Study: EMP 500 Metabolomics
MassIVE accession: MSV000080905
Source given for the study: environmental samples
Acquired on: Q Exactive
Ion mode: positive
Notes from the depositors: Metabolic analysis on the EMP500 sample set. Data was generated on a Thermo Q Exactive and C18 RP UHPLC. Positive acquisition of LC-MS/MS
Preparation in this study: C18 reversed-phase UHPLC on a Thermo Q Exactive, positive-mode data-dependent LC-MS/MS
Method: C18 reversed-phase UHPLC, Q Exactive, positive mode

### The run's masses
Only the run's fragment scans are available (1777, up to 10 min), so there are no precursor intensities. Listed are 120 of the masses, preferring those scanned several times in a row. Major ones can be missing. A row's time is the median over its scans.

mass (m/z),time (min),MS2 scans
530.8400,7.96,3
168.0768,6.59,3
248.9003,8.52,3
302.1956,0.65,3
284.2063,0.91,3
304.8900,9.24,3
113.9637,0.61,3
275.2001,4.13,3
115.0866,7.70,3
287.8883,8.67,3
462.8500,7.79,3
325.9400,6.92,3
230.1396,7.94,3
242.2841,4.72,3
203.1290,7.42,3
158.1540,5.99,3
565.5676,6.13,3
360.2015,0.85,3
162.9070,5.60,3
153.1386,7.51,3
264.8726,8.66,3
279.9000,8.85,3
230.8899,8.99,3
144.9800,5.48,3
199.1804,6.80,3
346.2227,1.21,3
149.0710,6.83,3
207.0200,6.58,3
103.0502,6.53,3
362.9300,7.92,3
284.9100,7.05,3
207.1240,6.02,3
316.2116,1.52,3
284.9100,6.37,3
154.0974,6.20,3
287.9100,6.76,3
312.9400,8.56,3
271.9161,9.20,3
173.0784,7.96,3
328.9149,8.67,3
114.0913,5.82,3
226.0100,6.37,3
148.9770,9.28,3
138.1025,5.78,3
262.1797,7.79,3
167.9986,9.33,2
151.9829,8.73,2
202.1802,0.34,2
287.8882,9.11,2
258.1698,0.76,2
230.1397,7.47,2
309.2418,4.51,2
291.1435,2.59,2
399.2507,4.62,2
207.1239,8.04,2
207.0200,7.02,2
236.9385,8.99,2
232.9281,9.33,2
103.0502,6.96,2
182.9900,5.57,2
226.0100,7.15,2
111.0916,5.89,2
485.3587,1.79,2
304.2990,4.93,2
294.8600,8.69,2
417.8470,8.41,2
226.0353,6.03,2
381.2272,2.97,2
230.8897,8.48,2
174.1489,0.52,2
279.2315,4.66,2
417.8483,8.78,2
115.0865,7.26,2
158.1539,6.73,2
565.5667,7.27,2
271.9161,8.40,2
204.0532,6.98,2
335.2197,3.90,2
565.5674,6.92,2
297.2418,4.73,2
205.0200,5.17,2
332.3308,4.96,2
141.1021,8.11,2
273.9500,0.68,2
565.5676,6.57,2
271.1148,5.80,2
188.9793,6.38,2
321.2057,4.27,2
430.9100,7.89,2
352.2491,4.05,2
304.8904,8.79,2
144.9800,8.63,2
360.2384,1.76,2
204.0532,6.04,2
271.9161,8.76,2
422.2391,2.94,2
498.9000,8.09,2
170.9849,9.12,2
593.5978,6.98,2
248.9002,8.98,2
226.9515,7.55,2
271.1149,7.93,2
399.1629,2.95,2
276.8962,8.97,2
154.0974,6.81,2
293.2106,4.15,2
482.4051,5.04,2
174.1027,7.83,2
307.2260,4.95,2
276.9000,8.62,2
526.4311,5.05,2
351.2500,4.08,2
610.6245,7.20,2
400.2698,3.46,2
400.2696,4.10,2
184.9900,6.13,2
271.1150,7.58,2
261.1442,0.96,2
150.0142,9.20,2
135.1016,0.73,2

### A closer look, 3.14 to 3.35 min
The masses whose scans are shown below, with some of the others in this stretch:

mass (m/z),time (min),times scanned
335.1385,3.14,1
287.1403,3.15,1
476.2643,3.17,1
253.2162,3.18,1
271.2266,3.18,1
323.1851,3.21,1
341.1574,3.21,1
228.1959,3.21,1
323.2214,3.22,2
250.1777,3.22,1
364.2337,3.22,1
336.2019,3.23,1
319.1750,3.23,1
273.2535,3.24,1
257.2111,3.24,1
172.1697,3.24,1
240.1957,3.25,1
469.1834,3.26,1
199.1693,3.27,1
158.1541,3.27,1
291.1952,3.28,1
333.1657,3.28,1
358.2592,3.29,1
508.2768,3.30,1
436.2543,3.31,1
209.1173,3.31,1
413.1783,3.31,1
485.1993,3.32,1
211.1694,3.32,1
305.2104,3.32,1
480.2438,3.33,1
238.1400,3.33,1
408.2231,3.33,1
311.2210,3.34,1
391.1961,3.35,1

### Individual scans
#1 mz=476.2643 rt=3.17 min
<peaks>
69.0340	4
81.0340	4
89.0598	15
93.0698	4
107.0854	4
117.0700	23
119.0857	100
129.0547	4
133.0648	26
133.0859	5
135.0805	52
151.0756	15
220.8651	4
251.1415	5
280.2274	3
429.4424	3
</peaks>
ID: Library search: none. Tentative formulas, best first: C26H38NO7+, score 0.72. Assuming C26H38NO7+: fragments: 151.0756 C9H11O2+, 135.0805 C9H11O+, 133.0648 C9H9O+, 129.0547 C6H9O3+, 119.0857 C9H11+, 117.0700 C9H9+.

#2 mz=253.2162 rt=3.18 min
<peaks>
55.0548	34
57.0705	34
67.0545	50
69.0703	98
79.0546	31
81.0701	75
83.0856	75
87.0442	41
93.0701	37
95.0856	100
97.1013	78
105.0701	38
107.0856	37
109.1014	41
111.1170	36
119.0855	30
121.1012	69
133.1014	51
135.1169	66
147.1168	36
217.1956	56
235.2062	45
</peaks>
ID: Composition C16H29O2+; not identified further. Estimated probability 1.00. Class: Fatty Acyls.
Fragment ions:
  55.0548 = C4H7+
  57.0705 = C4H9+
  67.0545 = C5H7+
  69.0703 = C5H9+
  79.0546 = C6H7+
  81.0701 = C6H9+
  83.0856 = C6H11+
  87.0442 = C4H7O2+
  93.0701 = C7H9+
  95.0856 = C7H11+
  97.1013 = C7H13+
  105.0701 = C8H9+
  107.0856 = C8H11+
  109.1014 = C8H13+
  111.1170 = C8H15+
  119.0855 = C9H11+
  121.1012 = C9H13+
  133.1014 = C10H13+
  135.1169 = C10H15+
  217.1956 = C16H25+ (loss of 2 H2O)
  235.2062 = C16H27O+ (loss of H2O)

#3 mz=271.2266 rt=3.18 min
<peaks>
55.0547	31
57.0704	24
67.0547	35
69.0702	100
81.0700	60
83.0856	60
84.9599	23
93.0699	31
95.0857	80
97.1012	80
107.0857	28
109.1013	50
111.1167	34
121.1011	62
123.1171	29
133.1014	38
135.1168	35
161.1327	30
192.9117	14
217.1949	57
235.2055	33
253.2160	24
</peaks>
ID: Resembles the [M+H]+ spectrum of FA 16:1 (m/z 255.2319); the precursor differs by +O. (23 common, 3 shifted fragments) So [M+H]+ of C16H30O3. Likely change: an extra oxygen (hydroxylated or oxidized form). Treat the relationship as a lead only.
Fragment ions:
  55.0547 = C4H7+
  57.0704 = C4H9+
  67.0547 = C5H7+
  69.0702 = C5H9+
  81.0700 = C6H9+
  83.0856 = C6H11+
  93.0699 = C7H9+
  95.0857 = C7H11+
  97.1012 = C7H13+
  107.0857 = C8H11+
  109.1013 = C8H13+
  111.1167 = C8H15+
  121.1011 = C9H13+
  123.1171 = C9H15+
  135.1168 = C10H15+
  253.2160 = C16H29O2+ (loss of H2O)

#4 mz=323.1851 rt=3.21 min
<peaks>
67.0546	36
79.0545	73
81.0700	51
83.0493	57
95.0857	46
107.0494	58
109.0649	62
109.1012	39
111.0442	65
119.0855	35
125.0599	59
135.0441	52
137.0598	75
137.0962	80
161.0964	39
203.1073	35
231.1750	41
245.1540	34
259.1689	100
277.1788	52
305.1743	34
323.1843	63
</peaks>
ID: Composition C18H27O5+; not identified further. Estimated probability 0.99.
Fragment ions:
  67.0546 = C5H7+
  79.0545 = C6H7+
  81.0700 = C6H9+
  83.0493 = C5H7O+
  95.0857 = C7H11+
  107.0494 = C7H7O+
  109.0649 = C7H9O+
  109.1012 = C8H13+
  111.0442 = C6H7O2+
  119.0855 = C9H11+
  125.0599 = C7H9O2+
  135.0441 = C8H7O2+
  137.0598 = C8H9O2+
  137.0962 = C9H13O+
  161.0964 = C11H13O+
  203.1073 = C13H15O2+
  231.1750 = C16H23O+ (loss of C2H4O4)
  245.1540 = C16H21O2+ (loss of C2H6O3)
  259.1689 = C17H23O2+ (loss of CH2O2 + H2O)
  277.1788 = C17H25O3+ (loss of CH2O2)
  305.1743 = C18H25O4+ (loss of H2O)
  323.1843 = precursor

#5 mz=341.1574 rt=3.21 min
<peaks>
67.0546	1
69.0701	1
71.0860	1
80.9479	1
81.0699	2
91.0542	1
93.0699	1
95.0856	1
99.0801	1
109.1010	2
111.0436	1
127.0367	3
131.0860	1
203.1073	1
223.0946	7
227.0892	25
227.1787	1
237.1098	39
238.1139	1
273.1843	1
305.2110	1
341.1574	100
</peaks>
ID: Composition C15H26NaO7+; not identified further. Estimated probability 0.95.
Fragment ions:
  81.0699 = C6H9+
  127.0367 = C4H8NaO3+
  223.0946 = C10H16NaO4+
  227.0892 = C9H16NaO5+
  237.1098 = C11H18NaO4+
  341.1574 = precursor

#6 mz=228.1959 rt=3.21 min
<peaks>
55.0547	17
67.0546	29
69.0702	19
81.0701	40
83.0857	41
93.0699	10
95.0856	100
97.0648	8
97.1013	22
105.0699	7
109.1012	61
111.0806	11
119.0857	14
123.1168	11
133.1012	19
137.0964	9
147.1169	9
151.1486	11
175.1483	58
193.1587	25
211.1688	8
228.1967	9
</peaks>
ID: Composition C13H26NO2+; not identified further. Estimated probability 1.00. Class: Fatty Acyls.
Fragment ions:
  55.0547 = C4H7+
  67.0546 = C5H7+
  69.0702 = C5H9+
  81.0701 = C6H9+
  83.0857 = C6H11+
  93.0699 = C7H9+
  95.0856 = C7H11+
  97.0648 = C6H9O+
  97.1013 = C7H13+
  105.0699 = C8H9+
  109.1012 = C8H13+
  111.0806 = C7H11O+
  119.0857 = C9H11+
  123.1168 = C9H15+
  133.1012 = C10H13+
  147.1169 = C11H15+
  151.1486 = C11H19+ (loss of C2H7NO2)
  175.1483 = C13H19+ (loss of 2 H2O + NH3)
  193.1587 = C13H21O+ (loss of H2O + NH3)
  211.1688 = C13H23O2+ (loss of NH3)
  228.1967 = precursor

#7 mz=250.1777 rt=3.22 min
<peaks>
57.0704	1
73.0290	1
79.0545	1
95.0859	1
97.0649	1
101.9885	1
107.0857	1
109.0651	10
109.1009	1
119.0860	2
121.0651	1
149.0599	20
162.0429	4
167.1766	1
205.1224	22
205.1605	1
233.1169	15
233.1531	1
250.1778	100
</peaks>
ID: Composition C13H25NNaO2+; not identified further. This ion alone may not settle the call.

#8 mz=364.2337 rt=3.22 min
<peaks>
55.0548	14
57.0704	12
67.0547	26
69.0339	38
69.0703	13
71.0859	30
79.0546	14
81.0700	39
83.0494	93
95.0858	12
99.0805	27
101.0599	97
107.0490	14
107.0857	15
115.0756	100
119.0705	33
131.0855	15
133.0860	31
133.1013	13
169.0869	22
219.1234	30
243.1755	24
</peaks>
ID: C17H34NO7+; most likely C17H30O7 as [M+NH4]+. No structure assigned. A better scan would help confirm this. Estimated probability 0.87.
Fragment ions:
  55.0548 = C4H7+
  57.0704 = C4H9+
  67.0547 = C5H7+
  69.0339 = C4H5O+
  69.0703 = C5H9+
  71.0859 = C5H11+
  79.0546 = C6H7+
  81.0700 = C6H9+
  83.0494 = C5H7O+
  95.0858 = C7H11+
  99.0805 = C6H11O+
  101.0599 = C5H9O2+
  107.0490 = C7H7O+
  107.0857 = C8H11+
  115.0756 = C6H11O2+
  119.0705 = C5H11O3+
  131.0855 = C10H11+
  133.0860 = C6H13O3+
  133.1013 = C10H13+
  169.0869 = C9H13O3+
  219.1234 = C10H19O5+

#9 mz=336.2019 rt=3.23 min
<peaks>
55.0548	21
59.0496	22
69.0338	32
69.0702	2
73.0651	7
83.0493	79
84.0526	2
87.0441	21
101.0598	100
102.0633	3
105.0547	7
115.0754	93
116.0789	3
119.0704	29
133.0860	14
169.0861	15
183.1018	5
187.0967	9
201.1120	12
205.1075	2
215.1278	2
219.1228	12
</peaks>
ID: C15H30NO7+; most likely C15H26O7 as [M+NH4]+. No structure assigned. Estimated probability 1.00.
Fragment ions:
  55.0548 = C4H7+
  59.0496 = C3H7O+
  69.0338 = C4H5O+
  73.0651 = C4H9O+
  83.0493 = C5H7O+
  87.0441 = C4H7O2+
  101.0598 = C5H9O2+
  105.0547 = C4H9O3+
  115.0754 = C6H11O2+
  119.0704 = C5H11O3+
  133.0860 = C6H13O3+
  169.0861 = C9H13O3+
  183.1018 = C10H15O3+
  187.0967 = C9H15O4+
  201.1120 = C10H17O4+
  219.1228 = C10H19O5+

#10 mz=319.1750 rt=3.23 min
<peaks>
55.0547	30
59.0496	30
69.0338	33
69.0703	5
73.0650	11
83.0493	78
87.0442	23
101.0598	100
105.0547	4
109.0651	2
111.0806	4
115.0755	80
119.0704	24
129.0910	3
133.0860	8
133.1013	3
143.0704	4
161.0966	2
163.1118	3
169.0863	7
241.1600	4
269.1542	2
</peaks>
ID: Comes out with scan 9, and together they fit one molecule, C15H26O7, as [M+NH4]+ there and [M+H]+ here. So this ion is probably C15H27O7+.
Fragment ions:
  55.0547 = C4H7+
  59.0496 = C3H7O+
  69.0338 = C4H5O+
  69.0703 = C5H9+
  73.0650 = C4H9O+
  83.0493 = C5H7O+
  87.0442 = C4H7O2+
  101.0598 = C5H9O2+
  105.0547 = C4H9O3+
  115.0755 = C6H11O2+
  119.0704 = C5H11O3+
  133.0860 = C6H13O3+
  143.0704 = C7H11O3+
  169.0863 = C9H13O3+

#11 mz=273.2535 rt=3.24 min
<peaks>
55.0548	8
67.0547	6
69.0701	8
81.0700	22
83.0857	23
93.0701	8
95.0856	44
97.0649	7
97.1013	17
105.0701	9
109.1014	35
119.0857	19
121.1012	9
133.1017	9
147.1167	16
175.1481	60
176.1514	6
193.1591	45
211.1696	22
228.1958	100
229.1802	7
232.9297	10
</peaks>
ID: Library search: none. Tentative formulas, best first: C15H33N2O2+, score 0.13. Neutral losses: C2H7N to 228.1958. Fragments with one fitting formula: 97.1013 C7H13+, 95.0856 C7H11+, 83.0857 C6H11+, 81.0700 C6H9+, 69.0701 C5H9+, 67.0547 C5H7+, 55.0548 C4H7+.

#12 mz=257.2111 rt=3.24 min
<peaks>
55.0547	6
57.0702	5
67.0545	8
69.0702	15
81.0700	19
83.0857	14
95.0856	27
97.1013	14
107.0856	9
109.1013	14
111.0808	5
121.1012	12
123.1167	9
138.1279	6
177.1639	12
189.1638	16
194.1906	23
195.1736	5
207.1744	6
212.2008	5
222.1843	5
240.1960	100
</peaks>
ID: Composition C15H29O3+; not identified further. Estimated probability 0.98.
Fragment ions:
  55.0547 = C4H7+
  57.0702 = C4H9+
  67.0545 = C5H7+
  69.0702 = C5H9+
  81.0700 = C6H9+
  83.0857 = C6H11+
  95.0856 = C7H11+
  97.1013 = C7H13+
  107.0856 = C8H11+
  109.1013 = C8H13+
  111.0808 = C7H11O+
  121.1012 = C9H13+
  123.1167 = C9H15+
  177.1639 = C13H21+
  189.1638 = C14H21+
  195.1736 = C13H23O+ (loss of C2H6O2)
  207.1744 = C14H23O+

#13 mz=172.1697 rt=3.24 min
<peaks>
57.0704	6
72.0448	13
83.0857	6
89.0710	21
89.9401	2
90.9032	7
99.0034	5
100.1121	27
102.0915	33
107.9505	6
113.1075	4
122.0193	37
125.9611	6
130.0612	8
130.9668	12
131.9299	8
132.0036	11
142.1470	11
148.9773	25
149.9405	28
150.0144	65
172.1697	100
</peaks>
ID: C10H22NO+; most likely C10H21NO as [M+H]+. No structure assigned. Some main peaks are unassigned, so the spectrum may be mixed.

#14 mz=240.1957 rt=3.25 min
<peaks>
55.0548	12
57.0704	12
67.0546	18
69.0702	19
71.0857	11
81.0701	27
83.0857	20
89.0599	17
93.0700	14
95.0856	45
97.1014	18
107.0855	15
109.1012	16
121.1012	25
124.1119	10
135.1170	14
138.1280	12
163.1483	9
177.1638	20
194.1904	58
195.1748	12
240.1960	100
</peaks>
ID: Composition C14H26NO2+; not identified further. Estimated probability 1.00.
Fragment ions:
  55.0548 = C4H7+
  57.0704 = C4H9+
  67.0546 = C5H7+
  69.0702 = C5H9+
  71.0857 = C5H11+
  81.0701 = C6H9+
  83.0857 = C6H11+
  93.0700 = C7H9+
  95.0856 = C7H11+
  97.1014 = C7H13+
  107.0855 = C8H11+
  109.1012 = C8H13+
  121.1012 = C9H13+
  124.1119 = C8H14N+
  135.1170 = C10H15+
  138.1280 = C9H16N+
  163.1483 = C12H19+ (loss of C2H7NO2)
  177.1638 = C13H21+ (loss of CH5NO2)
  194.1904 = C13H24N+ (loss of CH2O2)
  195.1748 = C13H23O+ (loss of CH3NO)
  240.1960 = precursor

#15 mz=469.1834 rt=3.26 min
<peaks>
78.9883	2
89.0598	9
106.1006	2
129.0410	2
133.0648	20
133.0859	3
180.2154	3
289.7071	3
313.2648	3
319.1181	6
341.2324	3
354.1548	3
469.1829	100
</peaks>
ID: Composition C24H30NaO8+; not identified further. A better scan would help confirm this. Estimated probability 0.97.
Fragment ions:
  89.0598 = C4H9O2+
  133.0648 = C9H9O+
  133.0859 = C6H13O3+
  319.1181 = C17H19O6+
  469.1829 = precursor

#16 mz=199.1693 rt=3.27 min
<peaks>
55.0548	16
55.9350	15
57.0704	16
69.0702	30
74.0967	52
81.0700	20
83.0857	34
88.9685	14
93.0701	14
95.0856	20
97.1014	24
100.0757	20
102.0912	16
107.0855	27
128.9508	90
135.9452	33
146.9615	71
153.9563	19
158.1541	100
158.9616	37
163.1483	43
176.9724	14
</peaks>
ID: Composition C12H23O2+; not identified further. Some main peaks are unassigned, so the spectrum may be mixed.

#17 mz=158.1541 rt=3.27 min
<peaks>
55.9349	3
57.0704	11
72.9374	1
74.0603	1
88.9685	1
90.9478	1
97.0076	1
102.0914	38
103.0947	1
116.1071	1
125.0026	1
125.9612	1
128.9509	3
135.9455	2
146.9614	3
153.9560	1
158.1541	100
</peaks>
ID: C9H20NO+; most likely C9H19NO as [M+H]+. No structure assigned. Estimated probability 0.87.
Candidates for C9H19NO [M+H]+, with the chance of each:
  3-methyl-N-(2-methylpropyl)butanamide, CC(C)CNC(=O)CC(C)C 0.06
  N-(2-methylpropyl)pentanamide, CCCCC(=O)NCC(C)C 0.06
  N,N-dibutylformamide, CCCCN(C=O)CCCC 0.05
  not listed 0.83
Fragment ions:
  57.0704 = C4H9+
  102.0914 = C5H12NO+ (loss of C4H8)
  158.1541 = precursor

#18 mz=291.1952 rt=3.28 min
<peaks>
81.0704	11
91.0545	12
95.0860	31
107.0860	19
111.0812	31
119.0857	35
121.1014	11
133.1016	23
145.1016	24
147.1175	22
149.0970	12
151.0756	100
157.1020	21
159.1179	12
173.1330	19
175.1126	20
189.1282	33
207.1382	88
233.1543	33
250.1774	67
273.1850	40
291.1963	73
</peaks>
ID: Composition C18H27O3+; not identified further. Estimated probability 0.99.
Fragment ions:
  81.0704 = C6H9+
  91.0545 = C7H7+
  95.0860 = C7H11+
  107.0860 = C8H11+
  111.0812 = C7H11O+
  119.0857 = C9H11+
  121.1014 = C9H13+
  133.1016 = C10H13+
  145.1016 = C11H13+
  147.1175 = C11H15+
  149.0970 = C10H13O+
  151.0756 = C9H11O2+
  157.1020 = C12H13+
  159.1179 = C12H15+
  173.1330 = C13H17+
  175.1126 = C12H15O+
  189.1282 = C13H17O+
  207.1382 = C13H19O2+ (loss of C5H8O)
  233.1543 = C15H21O2+ (loss of C3H6O)
  273.1850 = C18H25O2+ (loss of H2O)
  291.1963 = precursor

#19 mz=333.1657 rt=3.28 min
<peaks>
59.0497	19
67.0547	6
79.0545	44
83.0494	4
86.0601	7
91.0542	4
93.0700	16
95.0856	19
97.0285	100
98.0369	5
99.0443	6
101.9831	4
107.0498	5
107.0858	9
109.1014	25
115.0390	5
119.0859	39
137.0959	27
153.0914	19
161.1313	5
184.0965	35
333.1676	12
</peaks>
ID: Tentative composition C17H26NaO5+. This ion alone may not settle the call. Estimated probability 0.77.
Fragment ions:
  59.0497 = C3H7O+
  67.0547 = C5H7+
  79.0545 = C6H7+
  83.0494 = C5H7O+
  91.0542 = C7H7+
  93.0700 = C7H9+
  95.0856 = C7H11+
  97.0285 = C5H5O2+
  99.0443 = C5H7O2+
  107.0498 = C7H7O+
  107.0858 = C8H11+
  109.1014 = C8H13+
  115.0390 = C5H7O3+
  119.0859 = C9H11+
  137.0959 = C9H13O+
  153.0914 = C9H13O2+
  333.1676 = precursor

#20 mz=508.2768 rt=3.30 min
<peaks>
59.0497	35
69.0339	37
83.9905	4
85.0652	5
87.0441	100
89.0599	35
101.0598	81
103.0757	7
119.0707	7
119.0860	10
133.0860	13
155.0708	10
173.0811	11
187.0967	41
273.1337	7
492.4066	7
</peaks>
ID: C23H42NO11+; most likely C23H38O11 as [M+NH4]+. No structure assigned. Estimated probability 0.95. Class: Carboxylic acids and derivatives.
Candidates for C23H38O11 [M+NH4]+, with the chance of each:
  CCOC(=O)CC(C)OC(=O)CC(C)OC(=O)CC(C)OC(=O)CC(C)OC(=O)CC(C)OC (in silico) 0.12
  not listed 0.88
Fragment ions:
  59.0497 = C3H7O+
  69.0339 = C4H5O+
  85.0652 = C5H9O+
  87.0441 = C4H7O2+
  89.0599 = C4H9O2+
  101.0598 = C5H9O2+
  103.0757 = C5H11O2+
  119.0707 = C5H11O3+
  119.0860 = C9H11+
  133.0860 = C6H13O3+
  155.0708 = C8H11O3+
  173.0811 = C8H13O4+
  187.0967 = C9H15O4+
  273.1337 = C13H21O6+

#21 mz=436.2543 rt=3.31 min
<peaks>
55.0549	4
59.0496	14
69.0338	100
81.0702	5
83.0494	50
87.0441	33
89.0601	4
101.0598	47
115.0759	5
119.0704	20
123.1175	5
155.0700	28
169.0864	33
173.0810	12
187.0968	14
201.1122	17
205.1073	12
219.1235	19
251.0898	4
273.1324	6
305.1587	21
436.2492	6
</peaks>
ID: C20H38NO9+; most likely C20H34O9 as [M+NH4]+. No structure assigned. Estimated probability 0.98.
Fragment ions:
  59.0496 = C3H7O+
  69.0338 = C4H5O+
  81.0702 = C6H9+
  83.0494 = C5H7O+
  87.0441 = C4H7O2+
  101.0598 = C5H9O2+
  115.0759 = C6H11O2+
  119.0704 = C5H11O3+
  123.1175 = C9H15+
  155.0700 = C8H11O3+
  169.0864 = C9H13O3+
  173.0810 = C8H13O4+
  187.0968 = C9H15O4+
  201.1122 = C10H17O4+
  205.1073 = C9H17O5+
  219.1235 = C10H19O5+
  273.1324 = C13H21O6+
  305.1587 = C14H25O7+
  436.2492 = precursor

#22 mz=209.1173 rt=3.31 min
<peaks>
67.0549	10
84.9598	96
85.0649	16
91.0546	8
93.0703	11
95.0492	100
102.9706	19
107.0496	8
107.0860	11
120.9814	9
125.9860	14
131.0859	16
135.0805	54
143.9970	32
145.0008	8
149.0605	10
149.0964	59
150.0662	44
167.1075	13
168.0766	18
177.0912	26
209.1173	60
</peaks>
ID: Composition C12H17O3+; not identified further. Estimated probability 0.99.
Fragment ions:
  67.0549 = C5H7+
  85.0649 = C5H9O+
  91.0546 = C7H7+
  93.0703 = C7H9+
  95.0492 = C6H7O+
  107.0496 = C7H7O+
  107.0860 = C8H11+
  131.0859 = C10H11+ (loss of C2H6O3)
  135.0805 = C9H11O+ (loss of C3H6O2)
  149.0605 = C9H9O2+ (loss of C3H8O)
  149.0964 = C10H13O+ (loss of C2H4O2)
  167.1075 = C10H15O2+ (loss of C2H2O)
  177.0912 = C11H13O2+ (loss of CH4O)
  209.1173 = precursor

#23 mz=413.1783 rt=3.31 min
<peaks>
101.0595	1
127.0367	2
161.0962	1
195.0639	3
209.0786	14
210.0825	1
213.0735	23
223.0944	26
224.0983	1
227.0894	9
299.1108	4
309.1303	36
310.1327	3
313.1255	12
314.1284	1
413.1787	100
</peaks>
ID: C18H30NaO9+; most likely C18H30O9 as [M+Na]+. No structure assigned. Estimated probability 0.99.
Candidates for C18H30O9 [M+Na]+, with the chance of each:
  CCOC(=O)CC(C)OC(=O)CC(C)OC(=O)CC(C)OC(=O)CC(C)O (in silico) 0.19
  not listed 0.81
Fragment ions:
  127.0367 = C4H8NaO3+
  195.0639 = C8H12NaO4+
  209.0786 = C9H14NaO4+
  213.0735 = C8H14NaO5+
  223.0944 = C10H16NaO4+
  227.0894 = C9H16NaO5+
  299.1108 = C12H20NaO7+
  309.1303 = C14H22NaO6+
  313.1255 = C13H22NaO7+
  413.1787 = precursor

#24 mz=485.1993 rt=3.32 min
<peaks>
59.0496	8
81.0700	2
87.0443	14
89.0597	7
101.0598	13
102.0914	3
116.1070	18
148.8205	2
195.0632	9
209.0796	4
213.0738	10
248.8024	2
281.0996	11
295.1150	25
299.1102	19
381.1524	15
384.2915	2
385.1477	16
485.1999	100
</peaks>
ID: C21H34NaO11+; most likely C21H34O11 as [M+Na]+. No structure assigned. Estimated probability 0.94. Class: Carboxylic acids and derivatives.
Candidates for C21H34O11 [M+Na]+, with the chance of each:
  COC(=O)CC(C)OC(=O)CC(C)OC(=O)CC(C)OC(=O)CC(C)OC(=O)CC(C)O (in silico) 0.23
  not listed 0.77
Fragment ions:
  59.0496 = C3H7O+
  81.0700 = C6H9+
  87.0443 = C4H7O2+
  89.0597 = C4H9O2+
  101.0598 = C5H9O2+
  195.0632 = C8H12NaO4+
  209.0796 = C9H14NaO4+
  213.0738 = C8H14NaO5+
  281.0996 = C12H18NaO6+
  295.1150 = C13H20NaO6+
  299.1102 = C12H20NaO7+
  381.1524 = C17H26NaO8+
  485.1999 = precursor

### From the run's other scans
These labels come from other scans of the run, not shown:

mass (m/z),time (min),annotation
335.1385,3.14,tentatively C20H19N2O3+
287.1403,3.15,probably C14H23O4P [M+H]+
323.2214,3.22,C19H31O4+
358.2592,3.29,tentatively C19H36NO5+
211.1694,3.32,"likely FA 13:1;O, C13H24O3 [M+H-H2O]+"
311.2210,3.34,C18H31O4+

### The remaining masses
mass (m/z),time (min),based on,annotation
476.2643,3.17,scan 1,unknown
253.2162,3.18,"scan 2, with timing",probably [M+H-H2O]+ of the molecule that gives 271.2266 (C16H30O3)
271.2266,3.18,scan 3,probably C16H30O3 [M+H]+
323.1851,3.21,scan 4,C18H27O5+
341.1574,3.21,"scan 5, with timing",probably [M+Na]+ of the molecule that gives 319.1750 (C15H26O7)
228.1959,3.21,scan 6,C13H26NO2+
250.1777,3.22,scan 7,probably C13H25NNaO2+
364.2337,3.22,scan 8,probably C17H30O7 [M+NH4]+
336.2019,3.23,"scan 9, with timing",probably [M+NH4]+ of the molecule that gives 319.1750 (C15H26O7)
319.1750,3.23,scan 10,probably C15H26O7 [M+H]+
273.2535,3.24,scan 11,unknown
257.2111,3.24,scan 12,C15H29O3+
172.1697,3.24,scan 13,probably C10H21NO [M+H]+ (the spectrum may be mixed)
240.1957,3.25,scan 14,C14H26NO2+
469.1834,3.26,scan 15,probably C24H30NaO8+
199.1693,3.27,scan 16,probably C12H23O2+ (the spectrum may be mixed)
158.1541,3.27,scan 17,probably C9H19NO [M+H]+
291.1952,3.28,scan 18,C18H27O3+
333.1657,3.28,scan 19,tentatively C17H26NaO5+
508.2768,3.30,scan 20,probably C23H38O11 [M+NH4]+
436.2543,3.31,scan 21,probably C20H34O9 [M+NH4]+
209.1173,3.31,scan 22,C12H17O3+
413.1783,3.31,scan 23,probably C18H30O9 [M+Na]+
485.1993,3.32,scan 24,probably C21H34O11 [M+Na]+
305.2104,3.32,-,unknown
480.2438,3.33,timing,probably [M+NH4]+ of the molecule that gives 485.1993 (C21H34O11)
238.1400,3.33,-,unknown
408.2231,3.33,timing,probably [M+NH4]+ of the molecule that gives 413.1783 (C18H30O9)
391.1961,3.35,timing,probably [M+H]+ of the molecule that gives 413.1783 (C18H30O9)

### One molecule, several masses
- At 3.18 min, 2 masses probably come from one molecule, C16H30O3: 271.2266 [M+H]+ and 253.2162 [M+H-H2O]+.
- At 3.23 min, 3 masses probably come from one molecule, C15H26O7: 319.1750 [M+H]+, 341.1574 [M+Na]+ and 336.2019 [M+NH4]+.
- At 3.31 min, 3 masses probably come from one molecule, C18H30O9: 413.1783 [M+Na]+, 391.1961 [M+H]+ and 408.2231 [M+NH4]+.
- At 3.32 min, 2 masses probably come from one molecule, C21H34O11: 485.1993 [M+Na]+ and 480.2438 [M+NH4]+.